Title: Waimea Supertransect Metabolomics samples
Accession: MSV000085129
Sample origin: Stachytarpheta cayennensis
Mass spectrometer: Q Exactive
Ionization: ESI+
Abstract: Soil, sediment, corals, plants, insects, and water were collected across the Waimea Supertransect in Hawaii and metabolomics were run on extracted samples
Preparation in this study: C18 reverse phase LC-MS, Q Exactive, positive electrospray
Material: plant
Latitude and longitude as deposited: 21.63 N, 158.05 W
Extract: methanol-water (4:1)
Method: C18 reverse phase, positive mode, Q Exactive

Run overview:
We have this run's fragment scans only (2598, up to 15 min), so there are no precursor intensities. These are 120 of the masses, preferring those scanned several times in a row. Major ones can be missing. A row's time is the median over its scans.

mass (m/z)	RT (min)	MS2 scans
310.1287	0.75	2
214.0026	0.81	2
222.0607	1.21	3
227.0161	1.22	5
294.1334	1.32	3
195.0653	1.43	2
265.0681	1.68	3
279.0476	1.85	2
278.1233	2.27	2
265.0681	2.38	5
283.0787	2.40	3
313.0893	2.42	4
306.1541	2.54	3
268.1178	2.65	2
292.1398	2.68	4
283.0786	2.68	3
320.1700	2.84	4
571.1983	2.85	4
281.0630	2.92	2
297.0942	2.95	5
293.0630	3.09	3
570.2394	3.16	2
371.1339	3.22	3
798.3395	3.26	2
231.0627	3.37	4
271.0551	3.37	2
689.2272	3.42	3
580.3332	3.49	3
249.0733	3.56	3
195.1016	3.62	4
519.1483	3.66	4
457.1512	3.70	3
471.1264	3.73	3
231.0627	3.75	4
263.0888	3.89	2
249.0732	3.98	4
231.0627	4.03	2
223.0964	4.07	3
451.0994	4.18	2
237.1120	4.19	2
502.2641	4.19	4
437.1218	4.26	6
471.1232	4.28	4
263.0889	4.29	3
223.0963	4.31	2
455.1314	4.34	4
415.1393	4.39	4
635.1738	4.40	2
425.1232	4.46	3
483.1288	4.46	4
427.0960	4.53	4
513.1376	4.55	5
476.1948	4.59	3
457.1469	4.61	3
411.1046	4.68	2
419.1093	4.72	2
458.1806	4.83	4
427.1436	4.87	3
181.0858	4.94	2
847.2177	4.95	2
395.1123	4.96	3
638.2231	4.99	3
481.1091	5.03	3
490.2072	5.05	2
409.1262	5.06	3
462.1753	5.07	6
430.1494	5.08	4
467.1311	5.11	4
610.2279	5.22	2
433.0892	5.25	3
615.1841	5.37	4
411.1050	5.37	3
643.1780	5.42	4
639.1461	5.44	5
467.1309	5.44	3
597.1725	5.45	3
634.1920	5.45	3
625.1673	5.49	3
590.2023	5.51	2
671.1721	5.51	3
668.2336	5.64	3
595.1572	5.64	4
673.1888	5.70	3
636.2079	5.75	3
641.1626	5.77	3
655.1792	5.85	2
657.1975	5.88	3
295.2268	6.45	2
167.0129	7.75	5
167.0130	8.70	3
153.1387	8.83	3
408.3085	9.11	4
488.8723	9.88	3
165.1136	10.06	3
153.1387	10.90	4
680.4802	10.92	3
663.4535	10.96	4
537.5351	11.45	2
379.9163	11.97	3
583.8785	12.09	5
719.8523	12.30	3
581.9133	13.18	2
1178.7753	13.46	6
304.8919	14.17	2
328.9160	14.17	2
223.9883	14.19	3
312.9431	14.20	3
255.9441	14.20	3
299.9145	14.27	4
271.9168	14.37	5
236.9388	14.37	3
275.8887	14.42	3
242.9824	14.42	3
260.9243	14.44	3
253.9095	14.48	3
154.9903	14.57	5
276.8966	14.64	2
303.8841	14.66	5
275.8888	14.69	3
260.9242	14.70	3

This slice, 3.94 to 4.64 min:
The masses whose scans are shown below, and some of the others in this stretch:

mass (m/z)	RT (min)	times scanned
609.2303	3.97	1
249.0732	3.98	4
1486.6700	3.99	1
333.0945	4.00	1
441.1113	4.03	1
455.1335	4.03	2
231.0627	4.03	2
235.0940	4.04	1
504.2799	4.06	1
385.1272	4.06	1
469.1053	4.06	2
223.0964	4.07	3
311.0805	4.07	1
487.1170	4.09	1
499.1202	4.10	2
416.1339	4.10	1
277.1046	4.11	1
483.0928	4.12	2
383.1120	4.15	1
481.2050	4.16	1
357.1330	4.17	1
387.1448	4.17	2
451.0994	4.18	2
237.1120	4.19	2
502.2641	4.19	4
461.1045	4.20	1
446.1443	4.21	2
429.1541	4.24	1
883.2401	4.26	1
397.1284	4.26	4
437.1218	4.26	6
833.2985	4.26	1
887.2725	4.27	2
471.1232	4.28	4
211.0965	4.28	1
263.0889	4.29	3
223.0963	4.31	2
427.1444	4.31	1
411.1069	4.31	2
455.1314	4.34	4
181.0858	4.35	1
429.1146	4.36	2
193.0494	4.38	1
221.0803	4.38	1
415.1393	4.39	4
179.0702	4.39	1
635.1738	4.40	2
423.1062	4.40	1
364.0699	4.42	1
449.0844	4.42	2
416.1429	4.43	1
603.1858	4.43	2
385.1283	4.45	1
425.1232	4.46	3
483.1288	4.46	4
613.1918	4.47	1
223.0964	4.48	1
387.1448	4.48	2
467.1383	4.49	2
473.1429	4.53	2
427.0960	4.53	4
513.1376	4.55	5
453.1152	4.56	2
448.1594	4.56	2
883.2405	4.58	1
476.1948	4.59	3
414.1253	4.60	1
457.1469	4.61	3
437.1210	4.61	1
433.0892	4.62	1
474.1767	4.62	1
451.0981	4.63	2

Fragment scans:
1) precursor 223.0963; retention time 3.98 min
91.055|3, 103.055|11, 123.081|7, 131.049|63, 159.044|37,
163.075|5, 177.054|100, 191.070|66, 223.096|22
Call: Ion C12H15O4+, likely [M+H]+ of C12H14O4; structure open. Confidence 0.91.
Chance of each structure for C12H14O4 [M+H]+: dimethyl 2-benzylpropanedioate, COC(=O)C(Cc1ccccc1)C(=O)OC: 0.06; dimethyl 3,3a,6,6a-tetrahydropentalene-1,4-dicarboxylate, COC(=O)C1=CCC2C(C(=O)OC)=CCC12: 0.04; other: 0.90
Peaks: m/z 103.055 C8H7+ loss of C4H8O4; m/z 123.081 C8H11O+ loss of C4H4O3; m/z 131.049 C9H7O+ loss of C3H8O3; m/z 159.044 C10H7O2+; m/z 163.075 C10H11O2+ loss of C2H4O2; m/z 177.054 C10H9O3+ loss of C2H6O; m/z 191.070 C11H11O3+ loss of CH4O; m/z 223.096 C12H15O4+ precursor

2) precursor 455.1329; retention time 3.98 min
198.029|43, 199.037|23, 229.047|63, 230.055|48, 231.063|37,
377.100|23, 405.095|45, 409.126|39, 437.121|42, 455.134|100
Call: Tentative composition C22H24NaO9+. Another ion of the same compound would help confirm this. Confidence 0.54.
Peaks: m/z 198.029 C10H7NaO3+•; m/z 199.037 C10H8NaO3+; m/z 229.047 C11H10NaO4+; m/z 230.055 C11H11NaO4+•; m/z 231.063 C11H12NaO4+; m/z 377.100 C20H18NaO6+ loss of C2H6O3; m/z 409.126 C21H22NaO7+ loss of CH2O2; m/z 437.121 C22H22NaO8+ loss of H2O; m/z 455.134 C22H24NaO9+ precursor

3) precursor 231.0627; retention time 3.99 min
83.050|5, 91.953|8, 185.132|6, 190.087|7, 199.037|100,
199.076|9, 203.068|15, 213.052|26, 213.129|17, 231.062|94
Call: Tentative composition C11H12NaO4+. Confidence 0.67.
Peaks: m/z 83.050 C5H7O+ loss of C6H5NaO3; m/z 199.037 C10H8NaO3+ loss of CH4O; m/z 203.068 C10H12NaO3+ loss of CO; m/z 213.052 C11H10NaO3+ loss of H2O; m/z 231.062 C11H12NaO4+ precursor

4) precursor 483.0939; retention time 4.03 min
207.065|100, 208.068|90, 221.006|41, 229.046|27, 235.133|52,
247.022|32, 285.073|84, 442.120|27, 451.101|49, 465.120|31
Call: Unknown.

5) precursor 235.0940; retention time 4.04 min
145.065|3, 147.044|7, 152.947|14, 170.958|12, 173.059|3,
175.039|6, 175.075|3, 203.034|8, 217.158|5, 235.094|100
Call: The ion is C11H16NaO4+. Another ion of the same compound would help confirm this.

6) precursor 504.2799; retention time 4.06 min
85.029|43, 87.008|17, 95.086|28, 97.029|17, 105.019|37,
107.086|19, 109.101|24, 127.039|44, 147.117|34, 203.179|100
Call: Ion C24H42NO10+, likely [M+NH4]+ of C24H38O10; structure open. Confidence 0.98. Class: Prenol lipids.
Peaks: m/z 85.029 C4H5O2+; m/z 87.008 C3H3O3+; m/z 95.086 C7H11+; m/z 97.029 C5H5O2+; m/z 105.019 C3H5O4+; m/z 107.086 C8H11+; m/z 109.101 C8H13+; m/z 127.039 C6H7O3+; m/z 147.117 C11H15+; m/z 203.179 C15H23+

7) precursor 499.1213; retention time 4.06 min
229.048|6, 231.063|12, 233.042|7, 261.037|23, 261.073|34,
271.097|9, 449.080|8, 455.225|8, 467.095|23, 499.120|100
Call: Tentative composition C23H24NaO11+. Confidence 0.72.
Peaks: m/z 229.048 C11H10NaO4+; m/z 231.063 C11H12NaO4+; m/z 233.042 C10H10NaO5+; m/z 261.037 C11H10NaO6+; m/z 261.073 C12H14NaO5+; m/z 271.097 C16H15O4+; m/z 467.095 C22H20NaO10+ loss of CH4O; m/z 499.120 C23H24NaO11+ precursor

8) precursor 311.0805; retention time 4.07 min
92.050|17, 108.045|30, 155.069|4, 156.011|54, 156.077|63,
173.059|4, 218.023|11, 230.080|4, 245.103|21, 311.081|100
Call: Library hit: Sulfadimethoxine; C12H14N4O4S; [M+H]+; COc1cc(NS(=O)(=O)c2ccc(N)cc2)nc(OC)n1. Class: Benzenoids / Benzene and substituted derivatives.
Peaks: m/z 92.050 C6H6N+; m/z 108.045 C6H6NO+; m/z 156.011 C6H6NO2S+ loss of C6H9N3O2; m/z 156.077 C6H10N3O2+ loss of C6H5NO2S; m/z 218.023 C6H8N3O4S+ loss of C6H7N; m/z 245.103 C12H13N4O2+ loss of H2O2S; m/z 311.081 C12H15N4O4S+ precursor

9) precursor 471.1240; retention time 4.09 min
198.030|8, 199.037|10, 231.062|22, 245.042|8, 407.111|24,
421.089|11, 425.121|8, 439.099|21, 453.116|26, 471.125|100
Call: Tentative composition C22H24NaO10+. Confidence 0.50.
Peaks: m/z 198.030 C10H7NaO3+•; m/z 199.037 C10H8NaO3+; m/z 245.042 C11H10NaO5+; m/z 407.111 C21H20NaO7+ loss of CH2O2 + H2O; m/z 425.121 C21H22NaO8+ loss of CH2O2; m/z 453.116 C22H22NaO9+ loss of H2O; m/z 471.125 C22H24NaO10+ precursor

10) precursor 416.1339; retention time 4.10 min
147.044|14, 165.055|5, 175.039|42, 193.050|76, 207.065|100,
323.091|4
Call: The ion is C21H22NO8+. Confidence 0.94.
Peaks: m/z 147.044 C9H7O2+; m/z 165.055 C9H9O3+; m/z 175.039 C10H7O3+; m/z 193.050 C10H9O4+; m/z 207.065 C11H11O4+; m/z 323.091 C19H15O5+ loss of C2H7NO3

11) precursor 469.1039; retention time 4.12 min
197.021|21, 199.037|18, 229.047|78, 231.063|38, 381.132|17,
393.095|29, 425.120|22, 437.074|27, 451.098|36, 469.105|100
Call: Unknown.

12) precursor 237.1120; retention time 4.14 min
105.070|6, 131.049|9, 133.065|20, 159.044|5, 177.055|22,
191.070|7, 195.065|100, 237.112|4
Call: Ion C13H17O4+, likely [M+H]+ of C13H16O4; structure open. Confidence 0.90.
Peaks: m/z 105.070 C8H9+ loss of C5H8O4; m/z 131.049 C9H7O+ loss of C4H10O3; m/z 133.065 C9H9O+ loss of C4H8O3; m/z 159.044 C10H7O2+; m/z 177.055 C10H9O3+ loss of C3H8O; m/z 191.070 C11H11O3+ loss of C2H6O; m/z 195.065 C10H11O4+ loss of C3H6; m/z 237.112 C13H17O4+ precursor

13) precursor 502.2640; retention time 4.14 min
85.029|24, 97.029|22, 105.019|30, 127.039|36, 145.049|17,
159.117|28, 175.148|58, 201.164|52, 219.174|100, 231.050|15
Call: Ion C24H40NO10+, likely [M+NH4]+ of C24H36O10; structure open. Confidence 0.98. Class: Prenol lipids.
Peaks: m/z 85.029 C4H5O2+; m/z 97.029 C5H5O2+; m/z 105.019 C3H5O4+; m/z 127.039 C6H7O3+; m/z 145.049 C6H9O4+; m/z 159.117 C12H15+; m/z 175.148 C13H19+; m/z 201.164 C15H21+; m/z 219.174 C15H23O+; m/z 231.050 C9H11O7+

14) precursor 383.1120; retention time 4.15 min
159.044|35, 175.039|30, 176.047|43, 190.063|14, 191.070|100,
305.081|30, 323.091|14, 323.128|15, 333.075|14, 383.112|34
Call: The ion is C21H19O7+. Confidence 0.99.
Peaks: m/z 159.044 C10H7O2+; m/z 175.039 C10H7O3+; m/z 176.047 C10H8O3+•; m/z 190.063 C11H10O3+•; m/z 191.070 C11H11O3+ loss of C10H8O4; m/z 305.081 C19H13O4+ loss of C2H6O3; m/z 323.091 C19H15O5+ loss of C2H4O2; m/z 333.075 C20H13O5+; m/z 383.112 C21H19O7+ precursor

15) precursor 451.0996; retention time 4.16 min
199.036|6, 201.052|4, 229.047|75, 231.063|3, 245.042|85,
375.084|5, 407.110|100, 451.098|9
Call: Ion C22H20NaO9+, likely [M+Na]+ of C22H20O9; structure open. Confidence 0.90.
Peaks: m/z 199.036 C10H8NaO3+; m/z 229.047 C11H10NaO4+; m/z 245.042 C11H10NaO5+; m/z 375.084 C20H16NaO6+ loss of C2H4O3; m/z 407.110 C21H20NaO7+ loss of CO2; m/z 451.098 C22H20NaO9+ precursor

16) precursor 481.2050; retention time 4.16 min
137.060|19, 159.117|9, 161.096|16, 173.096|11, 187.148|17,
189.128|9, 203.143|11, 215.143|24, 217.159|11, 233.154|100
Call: The ion is C24H33O10+. Confidence 0.99.
Peaks: m/z 137.060 C8H9O2+; m/z 159.117 C12H15+; m/z 161.096 C11H13O+; m/z 173.096 C12H13O+; m/z 187.148 C14H19+; m/z 189.128 C13H17O+; m/z 203.143 C14H19O+; m/z 215.143 C15H19O+; m/z 217.159 C15H21O+; m/z 233.154 C15H21O2+

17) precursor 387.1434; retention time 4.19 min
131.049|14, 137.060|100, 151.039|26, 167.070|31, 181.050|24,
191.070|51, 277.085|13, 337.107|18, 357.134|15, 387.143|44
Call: The ion is C21H23O7+. Confidence 1.00.
Peaks: m/z 131.049 C9H7O+; m/z 137.060 C8H9O2+; m/z 151.039 C8H7O3+; m/z 167.070 C9H11O3+; m/z 181.050 C9H9O4+; m/z 191.070 C11H11O3+ loss of C10H12O4; m/z 337.107 C20H17O5+; m/z 357.134 C20H21O6+ loss of CH2O; m/z 387.143 C21H23O7+ precursor

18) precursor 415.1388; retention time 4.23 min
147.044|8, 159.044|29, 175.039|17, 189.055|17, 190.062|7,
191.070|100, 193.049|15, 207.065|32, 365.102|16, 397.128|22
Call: The ion is C22H23O8+. Confidence 1.00.
Peaks: m/z 147.044 C9H7O2+; m/z 159.044 C10H7O2+; m/z 175.039 C10H7O3+; m/z 189.055 C11H9O3+; m/z 191.070 C11H11O3+; m/z 193.049 C10H9O4+; m/z 207.065 C11H11O4+; m/z 365.102 C21H17O6+; m/z 397.128 C22H21O7+ loss of H2O

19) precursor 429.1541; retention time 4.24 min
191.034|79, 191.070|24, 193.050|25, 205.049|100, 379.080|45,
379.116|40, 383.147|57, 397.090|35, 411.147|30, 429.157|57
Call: The ion is C23H25O8+. Confidence 0.94.
Peaks: m/z 191.034 C10H7O4+; m/z 191.070 C11H11O3+; m/z 193.050 C10H9O4+; m/z 205.049 C11H9O4+; m/z 429.157 C23H25O8+ precursor

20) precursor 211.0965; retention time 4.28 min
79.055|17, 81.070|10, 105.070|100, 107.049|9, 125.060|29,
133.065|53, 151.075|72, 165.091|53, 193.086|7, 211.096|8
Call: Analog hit: 1-acetyl-2,4-dimethoxybenzene | COc1ccc(C(C)=O)c(OC)c1 | [M+H]+ | delta +30.0106 | +CH2O. Ion C11H15O4+, neutral C11H14O4. The link is tentative.
Peaks: m/z 79.055 C6H7+ loss of C5H8O4; m/z 105.070 C8H9+ loss of C3H6O4; m/z 107.049 C7H7O+ loss of C4H8O3; m/z 125.060 C7H9O2+ loss of C4H6O2; m/z 133.065 C9H9O+ loss of C2H6O3; m/z 151.075 C9H11O2+ loss of C2H4O2; m/z 165.091 C10H13O2+ loss of CH2O2; m/z 193.086 C11H13O3+ loss of H2O; m/z 211.096 C11H15O4+ precursor

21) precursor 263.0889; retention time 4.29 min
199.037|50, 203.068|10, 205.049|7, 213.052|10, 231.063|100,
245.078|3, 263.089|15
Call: The ion is C12H16NaO5+. Another ion of the same compound would help confirm this. Confidence 0.93.
Peaks: m/z 203.068 C10H12NaO3+ loss of C2H4O2; m/z 231.063 C11H12NaO4+ loss of CH4O; m/z 263.089 C12H16NaO5+ precursor

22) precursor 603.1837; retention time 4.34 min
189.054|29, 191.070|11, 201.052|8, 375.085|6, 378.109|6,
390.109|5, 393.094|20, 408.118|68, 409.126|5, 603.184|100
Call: Ion C31H32NaO11+, likely [M+Na]+ of C31H32O11; structure open. Confidence 0.96.
Chance of each structure for C31H32O11 [M+Na]+: COc1cc(C(=O)C(CO)Oc2c(OC)cc(C3Oc4c(OC)cc(C=CC=O)cc4C3CO)cc2OC)ccc1O (in silico): 0.16; other: 0.84
Peaks: m/z 189.054 C11H9O3+; m/z 191.070 C11H11O3+; m/z 201.052 C10H10NaO3+; m/z 375.085 C20H16NaO6+; m/z 408.118 C21H21NaO7+•; m/z 409.126 C21H22NaO7+ loss of C10H10O4; m/z 603.184 C31H32NaO11+ precursor

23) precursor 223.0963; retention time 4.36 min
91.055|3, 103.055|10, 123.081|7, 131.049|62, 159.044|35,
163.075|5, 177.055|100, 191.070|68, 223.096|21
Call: The ion is C12H15O4+. Confidence 1.00.
Peaks: m/z 103.055 C8H7+ loss of C4H8O4; m/z 123.081 C8H11O+ loss of C4H4O3; m/z 131.049 C9H7O+ loss of C3H8O3; m/z 159.044 C10H7O2+; m/z 163.075 C10H11O2+ loss of C2H4O2; m/z 177.055 C10H9O3+ loss of C2H6O; m/z 191.070 C11H11O3+ loss of CH4O; m/z 223.096 C12H15O4+ precursor

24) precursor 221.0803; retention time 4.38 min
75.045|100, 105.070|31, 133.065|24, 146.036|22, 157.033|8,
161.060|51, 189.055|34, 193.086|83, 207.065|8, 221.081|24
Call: The ion is C12H13O4+. Confidence 1.00.
Peaks: m/z 75.045 C3H7O2+ loss of C9H6O2; m/z 105.070 C8H9+ loss of C4H4O4; m/z 133.065 C9H9O+ loss of C3H4O3; m/z 146.036 C9H6O2+•; m/z 161.060 C10H9O2+ loss of C2H4O2; m/z 189.055 C11H9O3+ loss of CH4O; m/z 193.086 C11H13O3+ loss of CO; m/z 207.065 C11H11O4+ loss of CH2; m/z 221.081 C12H13O4+ precursor

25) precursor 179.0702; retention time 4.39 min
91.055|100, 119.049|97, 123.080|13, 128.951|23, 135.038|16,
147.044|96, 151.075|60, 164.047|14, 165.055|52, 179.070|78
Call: Level 3: related to the [M+H-H2O]+ ion of IsoFerulic acid, COc1ccc(C=CC(=O)O)cc1O, with +H2 (+2.0157 Da). That gives C10H11O3+. The link is tentative.
Peaks: m/z 91.055 C7H7+ loss of C3H4O3; m/z 119.049 C8H7O+ loss of C2H4O2; m/z 123.080 C8H11O+ loss of C2O2; m/z 147.044 C9H7O2+ loss of CH4O; m/z 151.075 C9H11O2+ loss of CO; m/z 164.047 C9H8O3+•; m/z 165.055 C9H9O3+ loss of CH2; m/z 179.070 C10H11O3+ precursor

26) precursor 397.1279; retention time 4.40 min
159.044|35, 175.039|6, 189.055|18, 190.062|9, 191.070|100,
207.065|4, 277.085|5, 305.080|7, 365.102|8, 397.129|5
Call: The ion is C22H21O7+. Confidence 0.99.
Peaks: m/z 159.044 C10H7O2+; m/z 175.039 C10H7O3+; m/z 189.055 C11H9O3+; m/z 191.070 C11H11O3+; m/z 207.065 C11H11O4+ loss of C11H10O3; m/z 365.102 C21H17O6+ loss of CH4O; m/z 397.129 C22H21O7+ precursor

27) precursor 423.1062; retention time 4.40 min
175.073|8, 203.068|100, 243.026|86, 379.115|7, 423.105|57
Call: Ion C21H20NaO8+, likely [M+Na]+ of C21H20O8; structure open. Confidence 0.95.
Peaks: m/z 175.073 C9H12NaO2+; m/z 203.068 C10H12NaO3+; m/z 243.026 C11H8NaO5+ loss of C10H12O3; m/z 379.115 C20H20NaO6+ loss of CO2; m/z 423.105 C21H20NaO8+ precursor

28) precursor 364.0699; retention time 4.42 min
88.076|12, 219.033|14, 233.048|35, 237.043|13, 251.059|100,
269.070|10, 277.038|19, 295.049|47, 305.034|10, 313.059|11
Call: The ion is best explained as C13H18NO9S+.
Peaks: m/z 88.076 C4H10NO+; m/z 219.033 C8H11O5S+ loss of C5H7NO4; m/z 233.048 C9H13O5S+ loss of C4H5NO4; m/z 237.043 C8H13O6S+ loss of C5H5NO3; m/z 251.059 C9H15O6S+ loss of C4H3NO3; m/z 277.038 C10H13O7S+ loss of C3H5NO2; m/z 295.049 C10H15O8S+ loss of C3H3NO; m/z 305.034 C11H13O8S+ loss of C2H5NO

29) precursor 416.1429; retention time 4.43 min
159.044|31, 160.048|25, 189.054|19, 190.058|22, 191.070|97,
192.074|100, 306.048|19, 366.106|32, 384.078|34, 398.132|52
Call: Tentative composition C22H23O8+. What was isolated is the M+1 isotope of that ion.

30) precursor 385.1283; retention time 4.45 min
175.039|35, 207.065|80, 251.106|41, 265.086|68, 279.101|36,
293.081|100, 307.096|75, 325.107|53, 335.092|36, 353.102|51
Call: Ion C21H21O7+, likely [M+H]+ of C21H20O7; structure open. Confidence 0.71.
Peaks: m/z 175.039 C10H7O3+; m/z 207.065 C11H11O4+ loss of C10H10O3; m/z 251.106 C17H15O2+ loss of C4H6O5; m/z 265.086 C17H13O3+ loss of C4H8O4; m/z 279.101 C18H15O3+ loss of C3H6O4; m/z 293.081 C18H13O4+ loss of C3H8O3; m/z 307.096 C19H15O4+ loss of C2H6O3; m/z 325.107 C19H17O5+ loss of C2H4O2; m/z 335.092 C20H15O5+; m/z 353.102 C20H17O6+ loss of CH4O

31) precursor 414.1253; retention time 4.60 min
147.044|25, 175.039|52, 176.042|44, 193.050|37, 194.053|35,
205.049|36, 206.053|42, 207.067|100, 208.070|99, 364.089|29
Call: The ion is C22H21O8+. What was isolated is the M+1 isotope of that ion.

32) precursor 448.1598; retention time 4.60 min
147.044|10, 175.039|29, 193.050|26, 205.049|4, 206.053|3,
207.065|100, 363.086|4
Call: Tentative composition C22H26NO9+. Confidence 0.73.
Peaks: m/z 147.044 C9H7O2+; m/z 175.039 C10H7O3+; m/z 193.050 C10H9O4+; m/z 207.065 C11H11O4+

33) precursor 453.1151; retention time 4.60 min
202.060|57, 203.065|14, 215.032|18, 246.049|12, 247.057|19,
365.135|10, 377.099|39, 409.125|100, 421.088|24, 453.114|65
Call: Ion C22H22NaO9+, likely [M+Na]+ of C22H22O9; structure open.

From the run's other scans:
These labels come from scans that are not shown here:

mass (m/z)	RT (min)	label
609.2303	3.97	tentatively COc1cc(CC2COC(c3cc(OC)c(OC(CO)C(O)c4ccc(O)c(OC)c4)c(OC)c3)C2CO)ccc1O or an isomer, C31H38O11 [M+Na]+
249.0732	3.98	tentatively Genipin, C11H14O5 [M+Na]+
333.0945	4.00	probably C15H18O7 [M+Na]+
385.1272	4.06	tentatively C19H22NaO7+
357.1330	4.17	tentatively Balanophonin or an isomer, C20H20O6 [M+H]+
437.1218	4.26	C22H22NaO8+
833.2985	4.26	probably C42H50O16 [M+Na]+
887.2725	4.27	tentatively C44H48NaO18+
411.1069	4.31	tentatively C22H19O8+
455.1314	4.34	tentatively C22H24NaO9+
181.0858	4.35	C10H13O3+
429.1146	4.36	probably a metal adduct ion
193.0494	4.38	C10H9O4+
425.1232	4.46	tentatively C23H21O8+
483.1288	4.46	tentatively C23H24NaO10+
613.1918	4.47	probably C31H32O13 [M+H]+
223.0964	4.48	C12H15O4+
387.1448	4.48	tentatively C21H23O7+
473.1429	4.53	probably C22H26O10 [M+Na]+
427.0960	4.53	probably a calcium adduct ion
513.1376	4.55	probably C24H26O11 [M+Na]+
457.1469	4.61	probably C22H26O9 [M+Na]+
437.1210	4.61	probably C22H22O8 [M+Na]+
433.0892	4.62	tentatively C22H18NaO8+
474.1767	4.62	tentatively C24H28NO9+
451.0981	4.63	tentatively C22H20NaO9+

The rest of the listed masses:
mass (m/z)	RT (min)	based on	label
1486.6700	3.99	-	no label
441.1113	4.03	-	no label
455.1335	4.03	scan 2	tentatively C22H24NaO9+
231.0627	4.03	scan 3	tentatively C11H12NaO4+
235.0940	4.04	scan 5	probably C11H16NaO4+
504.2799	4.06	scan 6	probably C24H38O10 [M+NH4]+
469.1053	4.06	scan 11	no label
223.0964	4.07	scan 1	probably C12H14O4 [M+H]+
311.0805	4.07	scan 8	putatively Sulfadimethoxine, C12H14N4O4S [M+H]+, often an added standard
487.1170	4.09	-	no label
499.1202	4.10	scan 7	tentatively C23H24NaO11+
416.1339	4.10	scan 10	C21H22NO8+
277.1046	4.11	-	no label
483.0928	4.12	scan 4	no label
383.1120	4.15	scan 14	C21H19O7+
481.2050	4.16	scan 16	C24H33O10+
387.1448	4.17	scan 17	C21H23O7+
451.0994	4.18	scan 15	probably C22H20O9 [M+Na]+
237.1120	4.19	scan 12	probably C13H16O4 [M+H]+
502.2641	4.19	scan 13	probably C24H36O10 [M+NH4]+
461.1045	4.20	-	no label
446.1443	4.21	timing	probably [M+NH4]+ of the molecule that gives 451.0994 (C22H20O9)
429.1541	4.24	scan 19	C23H25O8+
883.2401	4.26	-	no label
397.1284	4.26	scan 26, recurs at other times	C22H21O7+ (perhaps background, or a peak's tail)
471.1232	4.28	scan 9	tentatively C22H24NaO10+
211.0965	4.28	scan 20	probably C11H14O4 [M+H]+
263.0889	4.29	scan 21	probably C12H16NaO5+
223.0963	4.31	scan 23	C12H15O4+
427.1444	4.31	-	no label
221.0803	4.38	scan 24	C12H13O4+
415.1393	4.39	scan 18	C22H23O8+
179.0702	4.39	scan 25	C10H11O3+
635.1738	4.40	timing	probably [M+Na]+ of the molecule that gives 613.1918 (C31H32O13)
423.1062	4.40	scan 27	probably C21H20O8 [M+Na]+
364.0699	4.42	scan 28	C13H18NO9S+
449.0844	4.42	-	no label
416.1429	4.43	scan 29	perhaps an isotope peak of C22H23O8+
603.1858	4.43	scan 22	probably C31H32O11 [M+Na]+
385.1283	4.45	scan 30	probably C21H20O7 [M+H]+
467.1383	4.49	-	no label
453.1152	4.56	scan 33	probably C22H22O9 [M+Na]+
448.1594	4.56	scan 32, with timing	probably [M+NH4]+ of the molecule that gives 453.1152 (C22H22O9)
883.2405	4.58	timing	probably [2M+Na]+ of the molecule that gives 453.1152 (C22H22O9)
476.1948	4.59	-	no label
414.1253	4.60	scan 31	perhaps an isotope peak of C22H21O8+

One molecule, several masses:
- At 4.18 min, 2 masses probably come from one molecule, C22H20O9: 451.0994 [M+Na]+ and 446.1443 [M+NH4]+.
- At 4.47 min, 2 masses probably come from one molecule, C31H32O13: 613.1918 [M+H]+ and 635.1738 [M+Na]+.
- At 4.56 min, 3 masses probably come from one molecule, C22H22O9: 453.1152 [M+Na]+, 448.1594 [M+NH4]+ and 883.2405 [2M+Na]+.